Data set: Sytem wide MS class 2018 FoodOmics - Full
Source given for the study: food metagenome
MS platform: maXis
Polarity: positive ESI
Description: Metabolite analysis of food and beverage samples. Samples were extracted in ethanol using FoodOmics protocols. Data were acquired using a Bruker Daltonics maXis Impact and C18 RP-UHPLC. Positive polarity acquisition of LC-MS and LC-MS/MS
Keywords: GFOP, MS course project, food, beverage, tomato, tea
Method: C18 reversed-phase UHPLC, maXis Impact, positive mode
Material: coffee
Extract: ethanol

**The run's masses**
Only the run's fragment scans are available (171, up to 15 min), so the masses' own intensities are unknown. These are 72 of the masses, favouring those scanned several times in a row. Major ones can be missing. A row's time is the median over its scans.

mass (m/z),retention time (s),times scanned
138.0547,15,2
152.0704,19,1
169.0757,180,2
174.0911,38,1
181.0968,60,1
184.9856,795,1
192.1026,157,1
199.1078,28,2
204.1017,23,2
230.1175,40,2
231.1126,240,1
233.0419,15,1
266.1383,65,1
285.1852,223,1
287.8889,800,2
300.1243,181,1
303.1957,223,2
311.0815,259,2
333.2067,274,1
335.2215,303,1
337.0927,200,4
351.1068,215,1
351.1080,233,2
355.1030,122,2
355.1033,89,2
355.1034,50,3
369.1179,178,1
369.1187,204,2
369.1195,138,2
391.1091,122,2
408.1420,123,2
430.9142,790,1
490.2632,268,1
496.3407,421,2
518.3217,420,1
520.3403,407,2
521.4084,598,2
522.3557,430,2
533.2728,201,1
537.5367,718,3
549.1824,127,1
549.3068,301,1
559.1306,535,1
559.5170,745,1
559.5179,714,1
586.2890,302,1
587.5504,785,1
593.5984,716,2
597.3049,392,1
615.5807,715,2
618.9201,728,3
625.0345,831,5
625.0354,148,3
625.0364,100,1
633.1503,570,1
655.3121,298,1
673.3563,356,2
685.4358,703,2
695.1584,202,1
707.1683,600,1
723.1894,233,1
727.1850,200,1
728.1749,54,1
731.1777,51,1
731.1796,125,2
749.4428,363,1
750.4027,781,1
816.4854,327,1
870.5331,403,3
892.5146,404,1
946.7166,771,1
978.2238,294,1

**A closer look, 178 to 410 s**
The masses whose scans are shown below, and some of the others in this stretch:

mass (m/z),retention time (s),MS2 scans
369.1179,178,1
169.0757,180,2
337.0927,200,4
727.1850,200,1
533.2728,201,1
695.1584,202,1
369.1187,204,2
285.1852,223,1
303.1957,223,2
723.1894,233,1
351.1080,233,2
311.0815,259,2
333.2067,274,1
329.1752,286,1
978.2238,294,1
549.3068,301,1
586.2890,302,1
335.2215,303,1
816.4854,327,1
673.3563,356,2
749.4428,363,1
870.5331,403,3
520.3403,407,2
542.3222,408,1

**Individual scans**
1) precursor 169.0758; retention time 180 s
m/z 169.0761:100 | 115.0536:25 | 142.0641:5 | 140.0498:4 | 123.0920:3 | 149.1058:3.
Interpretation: Ion C11H9N2+, likely [M+H]+ of C11H8N2; structure open.
Fragment ions:
- 169.0761 C11H9N2+ precursor
- 142.0641 C10H8N+ (HCN lost)
- 140.0498 C10H6N+ (CH3N lost)
- 115.0536 C9H7+ (C2H2N2 lost)
Candidates for C11H8N2 [M+H]+, with the chance of each:
- 32% Norharman, c1ccc2c(c1)[nH]c1cnccc12
- 11% Carboline, c1ccc2c(c1)[nH]c1ncccc12
- 57% none of these

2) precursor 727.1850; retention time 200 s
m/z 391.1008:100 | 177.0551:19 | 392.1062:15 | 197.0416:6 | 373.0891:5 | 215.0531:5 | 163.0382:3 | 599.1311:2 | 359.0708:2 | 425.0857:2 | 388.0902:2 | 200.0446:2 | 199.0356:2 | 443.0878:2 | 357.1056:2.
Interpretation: Ion C33H36NaO17+, likely [M+Na]+ of C33H36O17; structure open. Likely class: Organooxygen compounds.
Fragment ions:
- 373.0891 C17H18NaO8+
- 215.0531 C7H12NaO6+
- 197.0416 C7H10NaO5+
- 177.0551 C10H9O3+
Candidates for C33H36O17 [M+Na]+, with the chance of each:
- 13% COc1cc(C=CC(=O)OC2CC(O)(C(=O)OC3(C(=O)O)CC(O)C(O)C(OC(=O)C=Cc4ccc(O)c(O)c4)C3)CC(O)C2O)ccc1O (in silico)
- 4% COc1cc(C=CC(=O)OC2CC(OC(=O)C3(O)CC(O)C(O)C(OC(=O)C=Cc4ccc(O)c(O)c4)C3)(C(=O)O)CC(O)C2O)ccc1O (in silico)
- 83% none of these

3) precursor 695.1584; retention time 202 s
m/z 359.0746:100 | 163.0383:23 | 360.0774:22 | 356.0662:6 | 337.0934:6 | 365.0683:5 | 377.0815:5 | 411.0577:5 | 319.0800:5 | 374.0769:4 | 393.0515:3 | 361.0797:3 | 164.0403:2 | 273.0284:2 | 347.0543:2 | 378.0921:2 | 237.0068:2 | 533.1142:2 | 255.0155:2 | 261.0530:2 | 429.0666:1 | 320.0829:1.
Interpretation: Ion formula C32H32NaO16+; adduct and structure open.
Fragment ions:
- 377.0815 C25H13O4+
- 365.0683 C11H18NaO12+
- 163.0383 C9H7O3+

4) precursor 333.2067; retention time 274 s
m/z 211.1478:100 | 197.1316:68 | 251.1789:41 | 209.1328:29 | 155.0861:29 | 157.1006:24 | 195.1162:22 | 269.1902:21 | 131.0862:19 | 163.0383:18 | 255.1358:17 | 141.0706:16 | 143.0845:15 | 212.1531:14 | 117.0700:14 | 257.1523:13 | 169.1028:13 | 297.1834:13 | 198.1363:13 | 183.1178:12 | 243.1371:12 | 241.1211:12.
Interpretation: Ion C20H29O4+, likely [M+H]+ of C20H28O4; structure open.
Fragment ions:
- 297.1834 C20H25O2+ (2 H2O lost)
- 269.1902 C19H25O+ (CH2O2 + H2O lost)
- 257.1523 C17H21O2+ (C3H8O2 lost)
- 251.1789 C19H23+
- 243.1371 C16H19O2+ (C4H10O2 lost)
- 211.1478 C16H19+
- 197.1316 C15H17+
- 163.0383 C9H7O3+
- 157.1006 C12H13+
- 155.0861 C12H11+
- 143.0845 C11H11+
- 141.0706 C11H9+
- 131.0862 C10H11+
- 117.0700 C9H9+
Candidates for C20H28O4 [M+H]+, with the chance of each:
- 15% CC(C)(O)c1ccc2c(c1)C(O)CC1C(C)(C(=O)O)CCCC21C
- 7% CC(C)(O)c1ccc2c(c1)CCC1C(C)(C(=O)O)CCC(O)C21C
- 4% 1beta,7beta-Dihydroxydehydroabietic acid, CC(C)c1ccc2c(c1)C(O)CC1C(C)(C(=O)O)CCC(O)C21C
- 74% none of these

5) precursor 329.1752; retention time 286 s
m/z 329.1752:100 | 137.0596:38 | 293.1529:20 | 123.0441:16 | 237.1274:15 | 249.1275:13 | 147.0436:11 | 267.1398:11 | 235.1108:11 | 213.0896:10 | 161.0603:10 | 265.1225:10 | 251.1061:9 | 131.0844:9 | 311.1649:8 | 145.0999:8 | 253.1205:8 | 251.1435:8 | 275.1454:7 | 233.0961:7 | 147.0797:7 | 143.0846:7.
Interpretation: Ion formula C20H25O4+; adduct and structure open.
Fragment ions:
- 329.1752 C20H25O4+ precursor
- 311.1649 C20H23O3+ (H2O lost)
- 293.1529 C20H21O2+ (2 H2O lost)
- 265.1225 C18H17O2+
- 251.1435 C18H19O+ (C2H6O3 lost)
- 251.1061 C17H15O2+
- 249.1275 C18H17O+
- 237.1274 C17H17O+ (C3H8O3 lost)
- 235.1108 C17H15O+
- 233.0961 C17H13O+
- 161.0603 C10H9O2+
- 147.0797 C10H11O+
- 147.0436 C9H7O2+
- 143.0846 C11H11+
- 137.0596 C8H9O2+
- 123.0441 C7H7O2+

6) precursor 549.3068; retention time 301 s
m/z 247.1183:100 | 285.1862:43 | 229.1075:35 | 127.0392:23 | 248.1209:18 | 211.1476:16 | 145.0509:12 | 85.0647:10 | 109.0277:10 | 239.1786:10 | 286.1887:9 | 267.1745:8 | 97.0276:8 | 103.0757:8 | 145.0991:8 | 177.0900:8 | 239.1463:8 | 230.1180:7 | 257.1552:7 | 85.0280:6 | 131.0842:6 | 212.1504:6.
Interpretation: Ion formula C30H45O9+; adduct and structure open. Likely class: Prenol lipids.
Fragment ions:
- 267.1745 C19H23O+
- 247.1183 C11H19O6+
- 239.1786 C18H23+
- 229.1075 C11H17O5+
- 211.1476 C16H19+
- 177.0900 C11H13O2+
- 127.0392 C6H7O3+
- 109.0277 C6H5O2+
- 103.0757 C5H11O2+
- 97.0276 C5H5O2+
- 85.0647 C5H9O+
- 85.0280 C4H5O2+
Candidates for C30H46O10 [M+H-H2O]+, with the chance of each:
- 8% C=C1C2CCC3C4(C)CC(OC5OC(CO)C(O)C(O)C5OC(=O)CC(C)C)CC(C(=O)O)C4CCC3(C2)C1O
- 6% C=C1C2CCC3C4(C)CC(OC5OC(COC(=O)CC(C)C)C(O)C(O)C5O)CC(C(=O)O)C4CCC3(C2)C1O
- 86% none of these

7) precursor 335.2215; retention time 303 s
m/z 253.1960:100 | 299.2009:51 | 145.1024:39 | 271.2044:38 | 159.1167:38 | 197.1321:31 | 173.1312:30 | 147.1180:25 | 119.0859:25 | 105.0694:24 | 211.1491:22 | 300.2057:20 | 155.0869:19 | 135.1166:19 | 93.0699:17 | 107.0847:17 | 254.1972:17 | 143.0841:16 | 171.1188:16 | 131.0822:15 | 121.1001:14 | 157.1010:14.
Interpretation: Ion C20H31O4+, likely [M+H]+ of C20H30O4; structure open.
Fragment ions:
- 299.2009 C20H27O2+ (2 H2O lost)
- 271.2044 C19H27O+ (CH2O2 + H2O lost)
- 253.1960 C19H25+
- 159.1167 C12H15+
- 157.1010 C12H13+
- 135.1166 C10H15+
- 121.1001 C9H13+
- 119.0859 C9H11+
- 107.0847 C8H11+
- 105.0694 C8H9+
- 93.0699 C7H9+

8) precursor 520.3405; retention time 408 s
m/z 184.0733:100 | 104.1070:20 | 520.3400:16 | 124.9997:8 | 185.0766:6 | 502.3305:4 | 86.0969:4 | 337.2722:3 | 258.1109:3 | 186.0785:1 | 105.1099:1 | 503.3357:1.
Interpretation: LPC 18:2, C26H50NO7P, [M+H]+; lysophosphatidylcholine by its class-specific fragments.
Fragment ions:
- 520.3400 C26H51NO7P+ precursor
- 184.0733 C5H15NO4P+
- 124.9997 C2H6O4P+
- 104.1070 C5H14NO+

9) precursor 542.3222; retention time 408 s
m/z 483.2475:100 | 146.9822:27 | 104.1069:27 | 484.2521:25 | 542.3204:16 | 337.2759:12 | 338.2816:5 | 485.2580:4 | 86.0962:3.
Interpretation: Elutes with scan 8, and the two masses fit one molecule, C26H50NO7P, as [M+H]+ there and [M+Na]+ here. So this ion is probably C26H50NNaO7P+.
Fragment ions:
- 542.3204 C26H50NNaO7P+ precursor
- 483.2475 C23H41NaO7P+ (C3H9N lost)
- 337.2759 C24H35N+•
- 146.9822 C2H5NaO4P+
- 104.1069 C5H14NO+

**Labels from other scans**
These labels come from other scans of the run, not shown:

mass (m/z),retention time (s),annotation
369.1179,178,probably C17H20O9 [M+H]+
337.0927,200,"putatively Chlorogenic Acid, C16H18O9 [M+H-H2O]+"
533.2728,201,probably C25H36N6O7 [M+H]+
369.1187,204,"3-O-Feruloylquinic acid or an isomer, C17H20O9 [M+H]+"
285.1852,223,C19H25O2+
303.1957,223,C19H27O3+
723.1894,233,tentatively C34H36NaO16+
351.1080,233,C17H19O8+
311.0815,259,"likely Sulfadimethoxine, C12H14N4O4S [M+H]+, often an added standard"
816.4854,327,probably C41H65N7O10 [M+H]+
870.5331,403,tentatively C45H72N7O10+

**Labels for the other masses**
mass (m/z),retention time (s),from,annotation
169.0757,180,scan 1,probably C11H8N2 [M+H]+
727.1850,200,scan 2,probably C33H36O17 [M+Na]+
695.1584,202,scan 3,C32H32NaO16+
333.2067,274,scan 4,probably C20H28O4 [M+H]+
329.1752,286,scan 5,C20H25O4+
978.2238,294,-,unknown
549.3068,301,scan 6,C30H45O9+
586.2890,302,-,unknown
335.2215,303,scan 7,probably C20H30O4 [M+H]+
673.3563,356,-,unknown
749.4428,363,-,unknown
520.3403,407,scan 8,"LPC 18:2, C26H50NO7P [M+H]+"
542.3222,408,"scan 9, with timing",probably [M+Na]+ of the molecule that gives 520.3403 (LPC 18:2)

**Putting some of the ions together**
- At 407 s, 2 masses probably come from one molecule, LPC 18:2 (C26H50NO7P): 520.3403 [M+H]+ and 542.3222 [M+Na]+.